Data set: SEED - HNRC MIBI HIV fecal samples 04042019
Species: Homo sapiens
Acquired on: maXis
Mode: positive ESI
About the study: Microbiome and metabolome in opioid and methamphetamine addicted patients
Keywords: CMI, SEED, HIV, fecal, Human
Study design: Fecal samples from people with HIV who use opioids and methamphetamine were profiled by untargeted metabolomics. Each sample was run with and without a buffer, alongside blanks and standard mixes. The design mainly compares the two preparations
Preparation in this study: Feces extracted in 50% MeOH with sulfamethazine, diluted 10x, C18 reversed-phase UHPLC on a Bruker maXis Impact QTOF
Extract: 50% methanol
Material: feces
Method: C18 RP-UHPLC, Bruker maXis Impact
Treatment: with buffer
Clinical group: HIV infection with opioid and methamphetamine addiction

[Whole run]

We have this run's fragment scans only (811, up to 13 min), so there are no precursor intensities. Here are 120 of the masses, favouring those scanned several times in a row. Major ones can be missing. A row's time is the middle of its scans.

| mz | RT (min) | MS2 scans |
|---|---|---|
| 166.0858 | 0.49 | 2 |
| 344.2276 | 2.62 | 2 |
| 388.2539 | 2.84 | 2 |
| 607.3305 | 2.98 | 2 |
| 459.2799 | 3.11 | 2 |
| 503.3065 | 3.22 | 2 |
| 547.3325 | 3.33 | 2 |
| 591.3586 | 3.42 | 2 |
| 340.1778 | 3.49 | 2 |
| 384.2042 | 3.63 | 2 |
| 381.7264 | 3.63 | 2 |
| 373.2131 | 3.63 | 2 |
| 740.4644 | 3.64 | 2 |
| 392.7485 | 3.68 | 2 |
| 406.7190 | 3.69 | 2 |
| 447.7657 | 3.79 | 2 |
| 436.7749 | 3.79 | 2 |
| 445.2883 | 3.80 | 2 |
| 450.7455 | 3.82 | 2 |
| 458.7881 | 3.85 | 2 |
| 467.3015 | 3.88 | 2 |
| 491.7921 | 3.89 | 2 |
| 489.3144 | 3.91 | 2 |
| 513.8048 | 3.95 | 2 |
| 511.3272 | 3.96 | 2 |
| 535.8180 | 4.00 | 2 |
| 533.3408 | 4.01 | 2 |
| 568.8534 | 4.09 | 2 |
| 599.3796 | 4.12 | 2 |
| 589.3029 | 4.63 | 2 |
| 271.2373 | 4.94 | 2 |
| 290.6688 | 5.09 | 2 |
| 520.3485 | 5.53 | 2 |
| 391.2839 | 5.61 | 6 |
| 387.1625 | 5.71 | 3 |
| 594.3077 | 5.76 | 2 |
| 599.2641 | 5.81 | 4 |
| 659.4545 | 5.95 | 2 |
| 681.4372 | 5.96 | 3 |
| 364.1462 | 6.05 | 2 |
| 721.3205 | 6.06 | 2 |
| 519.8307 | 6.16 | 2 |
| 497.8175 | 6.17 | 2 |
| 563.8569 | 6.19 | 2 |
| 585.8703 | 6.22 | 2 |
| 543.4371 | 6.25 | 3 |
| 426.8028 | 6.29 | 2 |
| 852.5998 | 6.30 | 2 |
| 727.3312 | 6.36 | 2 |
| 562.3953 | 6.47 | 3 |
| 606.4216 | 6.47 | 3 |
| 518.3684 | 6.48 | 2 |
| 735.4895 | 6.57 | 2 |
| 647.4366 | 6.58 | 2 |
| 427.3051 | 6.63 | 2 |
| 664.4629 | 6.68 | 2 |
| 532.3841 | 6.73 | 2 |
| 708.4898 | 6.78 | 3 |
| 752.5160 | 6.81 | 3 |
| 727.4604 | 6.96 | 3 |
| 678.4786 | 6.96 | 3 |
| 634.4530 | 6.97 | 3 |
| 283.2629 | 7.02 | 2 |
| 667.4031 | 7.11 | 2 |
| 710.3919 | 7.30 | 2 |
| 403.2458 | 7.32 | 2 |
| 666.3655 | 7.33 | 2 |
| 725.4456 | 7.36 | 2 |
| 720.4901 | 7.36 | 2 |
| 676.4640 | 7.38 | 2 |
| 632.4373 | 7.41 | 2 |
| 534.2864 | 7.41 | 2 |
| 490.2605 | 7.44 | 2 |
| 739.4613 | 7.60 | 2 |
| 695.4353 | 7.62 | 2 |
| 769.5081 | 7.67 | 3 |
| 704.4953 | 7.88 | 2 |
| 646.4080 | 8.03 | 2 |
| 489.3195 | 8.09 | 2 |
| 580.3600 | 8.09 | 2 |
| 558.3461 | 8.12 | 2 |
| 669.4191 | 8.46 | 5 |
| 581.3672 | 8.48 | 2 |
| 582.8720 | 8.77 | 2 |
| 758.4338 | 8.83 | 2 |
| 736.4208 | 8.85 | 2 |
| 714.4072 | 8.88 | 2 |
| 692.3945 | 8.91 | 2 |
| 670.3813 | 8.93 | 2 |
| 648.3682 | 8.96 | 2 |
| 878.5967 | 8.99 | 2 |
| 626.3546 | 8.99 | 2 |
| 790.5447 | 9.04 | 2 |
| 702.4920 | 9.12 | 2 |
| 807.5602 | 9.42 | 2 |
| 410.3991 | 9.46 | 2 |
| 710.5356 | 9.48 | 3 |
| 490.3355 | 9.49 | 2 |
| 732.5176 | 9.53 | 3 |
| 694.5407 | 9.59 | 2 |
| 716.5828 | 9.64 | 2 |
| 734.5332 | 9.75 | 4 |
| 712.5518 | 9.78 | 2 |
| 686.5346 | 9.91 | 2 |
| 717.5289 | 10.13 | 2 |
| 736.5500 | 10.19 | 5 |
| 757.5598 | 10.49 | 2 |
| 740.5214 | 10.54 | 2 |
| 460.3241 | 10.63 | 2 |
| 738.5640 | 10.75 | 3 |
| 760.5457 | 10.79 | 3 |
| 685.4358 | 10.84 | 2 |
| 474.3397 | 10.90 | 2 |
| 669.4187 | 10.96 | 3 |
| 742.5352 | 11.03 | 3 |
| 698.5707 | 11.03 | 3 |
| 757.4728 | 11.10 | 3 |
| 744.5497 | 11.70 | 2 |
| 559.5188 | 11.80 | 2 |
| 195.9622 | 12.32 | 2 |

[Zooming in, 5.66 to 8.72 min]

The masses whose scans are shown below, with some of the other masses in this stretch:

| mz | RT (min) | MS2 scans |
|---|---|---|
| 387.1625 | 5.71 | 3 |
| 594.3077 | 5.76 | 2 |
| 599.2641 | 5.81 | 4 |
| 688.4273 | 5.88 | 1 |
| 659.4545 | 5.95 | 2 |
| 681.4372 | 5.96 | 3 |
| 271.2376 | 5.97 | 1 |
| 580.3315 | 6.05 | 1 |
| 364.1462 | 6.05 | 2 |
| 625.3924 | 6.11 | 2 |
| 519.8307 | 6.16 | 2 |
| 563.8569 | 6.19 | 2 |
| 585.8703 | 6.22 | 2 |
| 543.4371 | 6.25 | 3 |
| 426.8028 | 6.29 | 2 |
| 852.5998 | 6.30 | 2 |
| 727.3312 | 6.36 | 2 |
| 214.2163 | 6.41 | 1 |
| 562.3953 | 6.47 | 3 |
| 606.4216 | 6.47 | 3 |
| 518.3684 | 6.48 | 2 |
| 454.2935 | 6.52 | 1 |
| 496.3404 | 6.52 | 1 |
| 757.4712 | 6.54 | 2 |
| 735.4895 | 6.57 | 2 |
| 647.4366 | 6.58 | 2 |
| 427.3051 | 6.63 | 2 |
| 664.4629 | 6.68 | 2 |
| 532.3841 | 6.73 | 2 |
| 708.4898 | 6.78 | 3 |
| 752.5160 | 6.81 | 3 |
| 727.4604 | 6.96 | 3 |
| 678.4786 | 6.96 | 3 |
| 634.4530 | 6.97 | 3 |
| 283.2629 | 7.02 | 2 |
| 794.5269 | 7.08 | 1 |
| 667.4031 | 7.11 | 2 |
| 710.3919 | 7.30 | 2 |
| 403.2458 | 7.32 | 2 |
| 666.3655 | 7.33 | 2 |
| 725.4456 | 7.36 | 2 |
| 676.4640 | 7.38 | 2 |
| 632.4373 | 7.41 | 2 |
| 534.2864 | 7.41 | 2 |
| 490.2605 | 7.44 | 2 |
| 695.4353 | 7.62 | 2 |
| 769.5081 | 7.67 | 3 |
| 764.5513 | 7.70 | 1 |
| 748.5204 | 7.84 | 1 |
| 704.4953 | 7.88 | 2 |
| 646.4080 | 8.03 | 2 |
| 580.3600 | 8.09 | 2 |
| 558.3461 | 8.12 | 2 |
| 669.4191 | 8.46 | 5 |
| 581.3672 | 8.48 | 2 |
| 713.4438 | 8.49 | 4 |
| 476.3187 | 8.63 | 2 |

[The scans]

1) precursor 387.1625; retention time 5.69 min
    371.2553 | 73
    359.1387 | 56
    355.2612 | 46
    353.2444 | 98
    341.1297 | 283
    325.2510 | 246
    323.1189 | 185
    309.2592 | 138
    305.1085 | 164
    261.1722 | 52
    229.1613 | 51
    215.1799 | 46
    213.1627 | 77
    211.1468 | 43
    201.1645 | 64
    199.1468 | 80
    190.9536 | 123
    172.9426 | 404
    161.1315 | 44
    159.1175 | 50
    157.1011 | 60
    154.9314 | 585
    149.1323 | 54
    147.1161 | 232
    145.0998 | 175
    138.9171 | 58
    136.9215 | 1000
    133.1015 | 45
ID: By mass alone: 157.1011 C12H13+, 149.1323 C11H17+, 147.1161 C11H15+.

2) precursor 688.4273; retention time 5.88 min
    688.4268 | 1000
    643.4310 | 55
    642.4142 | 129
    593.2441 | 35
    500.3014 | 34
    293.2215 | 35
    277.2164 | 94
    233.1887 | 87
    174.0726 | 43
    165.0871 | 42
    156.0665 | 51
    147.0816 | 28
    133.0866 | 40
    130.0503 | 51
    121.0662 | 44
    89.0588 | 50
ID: By mass alone: 130.0503 C5H8NO3+, 89.0588 C4H9O2+.

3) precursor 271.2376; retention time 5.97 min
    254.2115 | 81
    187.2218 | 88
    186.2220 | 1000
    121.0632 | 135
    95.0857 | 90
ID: Candidate ion formulas, none certain: C15H31N2O2+, score 0.87. Top candidate: [M+H]+ of C15H30N2O2. If C15H31N2O2+: fragments: 254.2115 C15H28NO2+, 186.2220 C12H28N+, 95.0857 C7H11+.

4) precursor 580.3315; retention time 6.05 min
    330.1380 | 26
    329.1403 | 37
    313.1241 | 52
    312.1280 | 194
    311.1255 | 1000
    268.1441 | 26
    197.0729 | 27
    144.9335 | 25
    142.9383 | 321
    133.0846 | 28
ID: Likely CC(C)c1nc(CN(C)C(=O)NC(C(=O)NC(Cc2ccccc2)CC(O)C(N)Cc2ccccc2)C(C)C)cs1 (C32H45N5O3S, [M+H]+). Likely class: Carboxylic acids and derivatives.
Possible structures for C32H45N5O3S [M+H]+ (probability):
- 0.72 CC(C)c1nc(CN(C)C(=O)NC(C(=O)NC(Cc2ccccc2)CC(O)C(N)Cc2ccccc2)C(C)C)cs1
- 0.04 CC(C)c1nc(CN(C)C(=O)NC(C(=O)NC(Cc2ccccc2)C(O)CC(N)Cc2ccccc2)C(C)C)cs1
- 0.24 something else

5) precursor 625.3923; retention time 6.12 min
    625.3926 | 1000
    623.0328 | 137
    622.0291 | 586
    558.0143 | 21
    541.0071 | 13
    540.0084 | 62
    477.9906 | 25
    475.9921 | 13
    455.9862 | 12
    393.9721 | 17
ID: Best ion formula, uncertain: C32H58NaO10+. Another ion of the same compound would help confirm this.

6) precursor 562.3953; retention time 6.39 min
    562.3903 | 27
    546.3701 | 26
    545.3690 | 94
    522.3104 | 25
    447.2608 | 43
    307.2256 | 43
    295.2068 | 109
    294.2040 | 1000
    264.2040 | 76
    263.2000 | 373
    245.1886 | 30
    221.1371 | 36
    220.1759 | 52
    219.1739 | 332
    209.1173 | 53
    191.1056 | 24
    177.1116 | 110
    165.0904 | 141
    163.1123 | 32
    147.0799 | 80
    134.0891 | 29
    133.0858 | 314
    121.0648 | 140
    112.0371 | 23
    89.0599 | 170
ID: Assigned product ions: 294.2040 C17H28NO3+, 263.2000 C17H27O2+. Ion formula C29H56NO9+; adduct and structure open. Likely class: Benzene and substituted derivatives.

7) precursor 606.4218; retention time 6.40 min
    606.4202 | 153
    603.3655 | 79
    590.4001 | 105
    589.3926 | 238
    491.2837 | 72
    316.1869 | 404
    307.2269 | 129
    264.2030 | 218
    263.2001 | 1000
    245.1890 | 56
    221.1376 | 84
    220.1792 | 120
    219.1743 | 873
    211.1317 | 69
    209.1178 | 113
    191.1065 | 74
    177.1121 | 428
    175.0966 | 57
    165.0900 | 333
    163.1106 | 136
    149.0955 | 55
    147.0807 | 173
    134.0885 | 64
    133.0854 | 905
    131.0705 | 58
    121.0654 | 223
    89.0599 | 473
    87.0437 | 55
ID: Peaks explained: 263.2001 C17H27O2+, 219.1743 C15H23O+, 89.0599 C4H9O2+. Likely formula C31H56O10 ([M+NH4]+, ion C31H60NO10+).
Possible structures for C31H56O10 [M+NH4]+ (probability):
- 0.11 CCCCCCCc1ccc(OCCOCCOCCOCCOCCOCCOCCOCCOCCO)cc1 (in silico)
- 0.06 CC(C)CC(C)(C)c1ccc(OCCOCCOCCOCCOCCOCCOCCOCCOCCO)cc1 (in silico)
- 0.83 something else

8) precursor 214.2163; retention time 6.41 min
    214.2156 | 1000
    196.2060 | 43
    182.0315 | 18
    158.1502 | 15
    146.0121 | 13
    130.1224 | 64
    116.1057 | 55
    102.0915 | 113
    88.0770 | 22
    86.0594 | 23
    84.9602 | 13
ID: Assigned ions: 196.2060 C13H26N+, 130.1224 C7H16NO+, 116.1057 C6H14NO+, 102.0915 C5H12NO+. Likely formula C13H27NO ([M+H]+, ion C13H28NO+). Likely class: Fatty Acyls.
Possible structures for C13H27NO [M+H]+ (probability):
- 0.12 N-methyldodecanamide, CCCCCCCCCCCC(=O)NC
- 0.06 Tridecanamide, CCCCCCCCCCCCC(N)=O
- 0.82 something else

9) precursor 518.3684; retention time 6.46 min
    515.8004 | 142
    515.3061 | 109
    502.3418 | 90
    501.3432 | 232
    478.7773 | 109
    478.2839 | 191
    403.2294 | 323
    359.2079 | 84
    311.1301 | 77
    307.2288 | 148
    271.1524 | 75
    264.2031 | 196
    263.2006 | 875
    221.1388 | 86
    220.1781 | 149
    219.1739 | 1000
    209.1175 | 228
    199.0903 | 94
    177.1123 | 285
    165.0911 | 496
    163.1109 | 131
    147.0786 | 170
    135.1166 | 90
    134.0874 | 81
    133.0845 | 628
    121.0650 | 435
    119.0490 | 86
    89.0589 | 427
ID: Peaks explained: 263.2006 C17H27O2+, 219.1739 C15H23O+, 165.0911 C10H13O2+, 121.0650 C8H9O+. Likely formula C27H48O8 ([M+NH4]+, ion C27H52NO8+). Likely class: Benzene and substituted derivatives.

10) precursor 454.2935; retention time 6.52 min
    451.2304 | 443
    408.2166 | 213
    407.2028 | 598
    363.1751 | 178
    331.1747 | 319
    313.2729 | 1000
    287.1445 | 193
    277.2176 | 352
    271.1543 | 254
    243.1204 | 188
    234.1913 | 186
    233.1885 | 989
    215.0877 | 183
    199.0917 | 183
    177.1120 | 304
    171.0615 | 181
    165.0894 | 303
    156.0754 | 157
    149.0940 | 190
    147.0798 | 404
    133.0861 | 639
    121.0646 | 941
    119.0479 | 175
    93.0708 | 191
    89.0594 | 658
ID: Assigned ions: 313.2729 C19H37O3+, 233.1885 C16H25O+, 177.1120 C8H17O4+, 147.0798 C10H11O+, 121.0646 C8H9O+, 89.0594 C4H9O2+. Level 3: LPE 16:0 | C21H44NO7P | [M+H]+.

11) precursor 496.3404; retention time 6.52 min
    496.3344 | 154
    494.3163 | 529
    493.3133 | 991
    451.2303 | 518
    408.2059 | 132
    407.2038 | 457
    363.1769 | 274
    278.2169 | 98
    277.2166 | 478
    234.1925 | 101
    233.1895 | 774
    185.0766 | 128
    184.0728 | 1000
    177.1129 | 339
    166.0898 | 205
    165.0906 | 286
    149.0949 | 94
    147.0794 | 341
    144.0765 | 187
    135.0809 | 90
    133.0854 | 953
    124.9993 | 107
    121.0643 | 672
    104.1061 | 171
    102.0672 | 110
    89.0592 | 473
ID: Fragment formulas: 233.1895 C16H25O+, 184.0728 C5H15NO4P+, 147.0794 C10H11O+, 121.0643 C8H9O+. Fragments are those of a lysophosphatidylcholine. Mass fits LPC 16:0, C24H50NO7P, as [M+H]+.

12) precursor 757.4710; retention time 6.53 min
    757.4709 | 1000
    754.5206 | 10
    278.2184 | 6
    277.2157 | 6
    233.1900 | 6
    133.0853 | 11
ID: Likely formula C38H70O13 ([M+Na]+, ion C38H70NaO13+). Another ion of the same compound would help confirm this.

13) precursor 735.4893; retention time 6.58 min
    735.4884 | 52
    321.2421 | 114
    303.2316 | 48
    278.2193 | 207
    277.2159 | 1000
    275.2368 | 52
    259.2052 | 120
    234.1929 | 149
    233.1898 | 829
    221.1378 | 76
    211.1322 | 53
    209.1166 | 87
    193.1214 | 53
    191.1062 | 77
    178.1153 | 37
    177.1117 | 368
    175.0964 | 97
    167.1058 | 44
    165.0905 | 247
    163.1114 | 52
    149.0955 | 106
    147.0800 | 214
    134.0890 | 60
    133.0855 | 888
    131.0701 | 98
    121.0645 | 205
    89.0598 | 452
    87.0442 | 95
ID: Elutes with scan 12, and the two masses fit one molecule, C38H70O13, as [M+Na]+ there and [M+H]+ here. Assigned product ions: 277.2159 C18H29O2+, 233.1898 C16H25O+, 177.1117 C8H17O4+, 165.0905 C10H13O2+, 147.0800 C10H11O+, 89.0598 C4H9O2+. [M+H]+ of C38H70O13; a weak lead is CCCCCCCCc1ccc(OCCOCCOCCOCCOCCOCCOCCOCCOCCOCCOCCOCCO)cc1 or something close to it.

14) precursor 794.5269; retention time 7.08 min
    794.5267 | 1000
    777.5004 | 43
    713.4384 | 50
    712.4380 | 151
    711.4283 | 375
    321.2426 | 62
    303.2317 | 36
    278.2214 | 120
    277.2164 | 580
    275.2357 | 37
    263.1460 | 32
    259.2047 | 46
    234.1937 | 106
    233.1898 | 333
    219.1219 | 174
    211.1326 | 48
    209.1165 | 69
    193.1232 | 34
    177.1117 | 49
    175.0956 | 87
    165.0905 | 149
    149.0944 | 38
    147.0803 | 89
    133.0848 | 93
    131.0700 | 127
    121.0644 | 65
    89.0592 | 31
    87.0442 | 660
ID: Assigned product ions: 277.2164 C18H29O2+, 233.1898 C16H25O+, 219.1219 C10H19O5+, 87.0442 C4H7O2+. Likely formula C40H72O14 ([M+NH4]+, ion C40H76NO14+).
Possible structures for C40H72O14 [M+NH4]+ (probability):
- 0.28 CCCCCCCCc1ccc(OCCOCCOCCOCCOCCOCCOCCOCCOCCOCCOCCOCCOC(C)=O)cc1
- 0.08 CC(=O)OCCOCCOCCOCCOCCOCCOCCOCCOCCOCCOCCOCCOc1ccc(C(C)(C)CC(C)(C)C)cc1 (in silico)
- 0.64 something else

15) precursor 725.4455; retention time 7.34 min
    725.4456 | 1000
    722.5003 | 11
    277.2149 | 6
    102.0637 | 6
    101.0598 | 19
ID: Likely formula C37H66O12 ([M+Na]+, ion C37H66NaO12+). Another ion of the same compound would help confirm this.

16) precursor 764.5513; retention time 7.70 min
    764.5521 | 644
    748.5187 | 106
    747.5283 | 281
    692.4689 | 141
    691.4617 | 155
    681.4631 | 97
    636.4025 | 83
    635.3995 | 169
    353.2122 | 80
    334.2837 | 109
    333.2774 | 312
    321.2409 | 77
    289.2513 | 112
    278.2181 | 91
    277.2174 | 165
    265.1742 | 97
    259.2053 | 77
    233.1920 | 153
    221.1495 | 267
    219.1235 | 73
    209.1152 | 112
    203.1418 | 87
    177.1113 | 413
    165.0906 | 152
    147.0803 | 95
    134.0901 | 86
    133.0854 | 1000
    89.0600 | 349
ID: Assigned product ions: 177.1113 C8H17O4+, 89.0600 C4H9O2+. Likely formula C40H74O12 ([M+NH4]+, ion C40H78NO12+). Likely class: Benzene and substituted derivatives.

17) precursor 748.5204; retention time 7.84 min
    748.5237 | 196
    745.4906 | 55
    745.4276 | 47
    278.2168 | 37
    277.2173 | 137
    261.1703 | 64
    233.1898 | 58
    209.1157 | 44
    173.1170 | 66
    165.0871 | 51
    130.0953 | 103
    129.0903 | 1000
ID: Fragment formulas: 261.1703 C13H25O5+, 233.1898 C16H25O+, 209.1157 C12H17O3+, 173.1170 C9H17O3+, 129.0903 C7H13O2+. Best ion formula, uncertain: C39H74NO12+.
Possible structures (probability):
- 0.09 CCCNC1C(C)CC(C)(O)C(OC2OC(C)CC(C)C2O)C(C)C(OC2CC(C)(OC)C(O)C(C)O2)C(C)C(=O)OC(CC)C(C)(O)C(O)C1C as [M+H]+
- 0.04 C=CCOCCOCCOCCOCCOCCOCCOCCOCCOCCOCCOCCOc1ccc(CCCCCCCC)cc1 as [M+NH4]+
- 0.04 CCC1OC(=O)C(C)C(OC2CC(C)(OC)C(OC)C(C)O2)C(C)C(OC2OC(C)CC(C)C2OC)C(C)(C)CC(C)C(=O)C(C)C(O)C1(C)O as [M+NH4]+
- 0.83 something else

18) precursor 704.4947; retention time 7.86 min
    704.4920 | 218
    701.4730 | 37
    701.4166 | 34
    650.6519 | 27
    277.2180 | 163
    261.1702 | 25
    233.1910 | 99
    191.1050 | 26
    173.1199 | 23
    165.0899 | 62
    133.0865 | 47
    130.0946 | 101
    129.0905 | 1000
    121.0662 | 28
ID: Fragment formulas: 165.0899 C10H13O2+, 129.0905 C7H13O2+. Likely formula C37H66O11 ([M+NH4]+, ion C37H70NO11+).
Possible structures for C37H66O11 [M+NH4]+ (probability):
- 0.07 CCCCCCCCc1ccc(OCCOCCOCCOCCOCCOCCOCCOCCOCCOC(=O)CCCC)cc1 (in silico)
- 0.04 CCCCCCCCc1ccc(OCCOCCOCCOCCOCCOCCOCCOCCOCCOC(=O)C(C)CC)cc1 (in silico)
- 0.89 something else

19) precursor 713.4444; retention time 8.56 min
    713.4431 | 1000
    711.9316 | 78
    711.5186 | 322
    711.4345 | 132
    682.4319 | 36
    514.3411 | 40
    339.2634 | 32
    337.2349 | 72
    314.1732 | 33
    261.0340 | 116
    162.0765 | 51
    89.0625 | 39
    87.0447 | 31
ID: Best ion formula, uncertain: C36H66NaO12+. Another ion of the same compound would help confirm this.

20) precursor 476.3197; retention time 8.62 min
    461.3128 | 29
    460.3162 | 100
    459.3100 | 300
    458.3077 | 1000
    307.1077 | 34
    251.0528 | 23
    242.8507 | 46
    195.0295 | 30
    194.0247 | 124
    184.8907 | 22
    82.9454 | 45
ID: Mass differences fit H2O to 458.3077. Best ion formula, uncertain: C28H46NO3S+.

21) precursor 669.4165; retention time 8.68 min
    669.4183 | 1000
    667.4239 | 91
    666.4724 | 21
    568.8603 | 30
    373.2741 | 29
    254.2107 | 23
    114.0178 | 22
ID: Best ion formula, uncertain: C34H62NaO11+. Another ion of the same compound would help confirm this.

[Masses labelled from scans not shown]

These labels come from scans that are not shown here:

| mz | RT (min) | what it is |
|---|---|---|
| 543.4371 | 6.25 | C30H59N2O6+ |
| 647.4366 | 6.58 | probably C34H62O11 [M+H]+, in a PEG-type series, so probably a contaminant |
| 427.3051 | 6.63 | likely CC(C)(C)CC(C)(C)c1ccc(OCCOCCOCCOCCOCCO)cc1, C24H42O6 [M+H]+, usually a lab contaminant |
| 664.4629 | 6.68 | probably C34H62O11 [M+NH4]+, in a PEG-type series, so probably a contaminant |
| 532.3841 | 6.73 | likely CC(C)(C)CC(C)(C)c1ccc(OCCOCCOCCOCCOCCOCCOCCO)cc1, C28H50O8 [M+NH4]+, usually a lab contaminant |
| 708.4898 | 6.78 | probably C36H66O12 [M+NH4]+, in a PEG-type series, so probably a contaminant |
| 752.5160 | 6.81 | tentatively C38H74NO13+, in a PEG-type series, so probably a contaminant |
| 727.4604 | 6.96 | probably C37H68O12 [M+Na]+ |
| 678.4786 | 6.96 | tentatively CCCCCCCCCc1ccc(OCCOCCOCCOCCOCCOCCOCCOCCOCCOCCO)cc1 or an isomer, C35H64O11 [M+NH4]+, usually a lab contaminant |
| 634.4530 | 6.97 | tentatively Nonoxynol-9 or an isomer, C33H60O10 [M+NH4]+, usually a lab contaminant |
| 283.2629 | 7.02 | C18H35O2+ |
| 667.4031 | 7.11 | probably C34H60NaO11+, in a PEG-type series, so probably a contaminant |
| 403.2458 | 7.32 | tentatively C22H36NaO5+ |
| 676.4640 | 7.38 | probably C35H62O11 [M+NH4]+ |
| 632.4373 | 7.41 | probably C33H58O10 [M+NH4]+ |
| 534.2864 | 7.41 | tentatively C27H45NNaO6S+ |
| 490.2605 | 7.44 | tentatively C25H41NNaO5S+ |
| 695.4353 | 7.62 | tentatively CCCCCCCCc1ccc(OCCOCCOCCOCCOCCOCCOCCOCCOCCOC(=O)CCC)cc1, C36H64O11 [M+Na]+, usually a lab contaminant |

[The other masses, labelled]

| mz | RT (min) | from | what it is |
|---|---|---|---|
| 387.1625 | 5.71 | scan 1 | unlabelled |
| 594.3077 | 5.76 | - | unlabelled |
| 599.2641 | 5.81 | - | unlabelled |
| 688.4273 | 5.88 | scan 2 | unlabelled |
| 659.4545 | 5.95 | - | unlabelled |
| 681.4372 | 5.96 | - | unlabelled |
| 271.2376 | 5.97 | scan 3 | unlabelled |
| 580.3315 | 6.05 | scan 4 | likely CC(C)c1nc(CN(C)C(=O)NC(C(=O)NC(Cc2ccccc2)CC(O)C(N)Cc2ccccc2)C(C)C)cs1, C32H45N5O3S [M+H]+ |
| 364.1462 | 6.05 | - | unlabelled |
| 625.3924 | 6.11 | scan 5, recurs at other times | tentatively C32H58NaO10+ (perhaps background, or a peak's tail) |
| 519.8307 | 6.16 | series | likely an ethoxylated polymer, one of a series 44.026 Da apart in neutral mass |
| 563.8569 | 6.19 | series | likely an ethoxylated polymer, one of a series 44.026 Da apart in neutral mass |
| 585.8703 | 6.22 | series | likely an ethoxylated polymer, one of a series 44.026 Da apart in neutral mass |
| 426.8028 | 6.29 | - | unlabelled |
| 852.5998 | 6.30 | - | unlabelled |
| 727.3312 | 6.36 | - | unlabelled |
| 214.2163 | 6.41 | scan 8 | probably C13H27NO [M+H]+ |
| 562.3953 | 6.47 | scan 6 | C29H56NO9+, in a PEG-type series, so probably a contaminant |
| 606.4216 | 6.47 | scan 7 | probably C31H56O10 [M+NH4]+, in a PEG-type series, so probably a contaminant |
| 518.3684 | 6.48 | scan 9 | probably C27H48O8 [M+NH4]+, in a PEG-type series, so probably a contaminant |
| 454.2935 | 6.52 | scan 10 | LPE 16:0, C21H44NO7P [M+H]+ |
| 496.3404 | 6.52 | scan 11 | LPC 16:0, C24H50NO7P [M+H]+ |
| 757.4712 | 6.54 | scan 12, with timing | probably [M+Na]+ of the molecule that gives 735.4895 (C38H70O13), usually a lab contaminant |
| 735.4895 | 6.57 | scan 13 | tentatively CCCCCCCCc1ccc(OCCOCCOCCOCCOCCOCCOCCOCCOCCOCCOCCOCCO)cc1 or an isomer, C38H70O13 [M+H]+, usually a lab contaminant |
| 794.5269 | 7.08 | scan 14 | probably C40H72O14 [M+NH4]+, in a PEG-type series, so probably a contaminant |
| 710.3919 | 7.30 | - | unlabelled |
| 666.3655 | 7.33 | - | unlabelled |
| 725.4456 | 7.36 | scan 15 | probably C37H66O12 [M+Na]+ |
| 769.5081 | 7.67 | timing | probably [M+Na]+ of the molecule that gives 764.5513 (C40H74O12) |
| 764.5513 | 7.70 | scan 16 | probably C40H74O12 [M+NH4]+ |
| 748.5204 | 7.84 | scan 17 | tentatively C39H74NO12+ |
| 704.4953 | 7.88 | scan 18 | probably C37H66O11 [M+NH4]+ |
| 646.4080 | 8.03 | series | likely an ethoxylated polymer, one of a series 44.026 Da apart in neutral mass |
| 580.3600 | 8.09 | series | likely an ethoxylated polymer, one of a series 44.026 Da apart in neutral mass |
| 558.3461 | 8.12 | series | likely an ethoxylated polymer, one of a series 44.026 Da apart in neutral mass |
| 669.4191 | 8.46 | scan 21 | tentatively C34H62NaO11+ |
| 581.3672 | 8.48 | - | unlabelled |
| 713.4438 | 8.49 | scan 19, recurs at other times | tentatively C36H66NaO12+ (perhaps background, or a peak's tail) |
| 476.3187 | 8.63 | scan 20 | tentatively C28H46NO3S+ |

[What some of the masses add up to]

- At 6.57 min, 2 masses probably come from one molecule, tentatively CCCCCCCCc1ccc(OCCOCCOCCOCCOCCOCCOCCOCCOCCOCCOCCOCCO)cc1 or an isomer (C38H70O13), usually a lab contaminant: 735.4895 [M+H]+ and 757.4712 [M+Na]+.
- At 7.70 min, 2 masses probably come from one molecule, C40H74O12: 764.5513 [M+NH4]+ and 769.5081 [M+Na]+.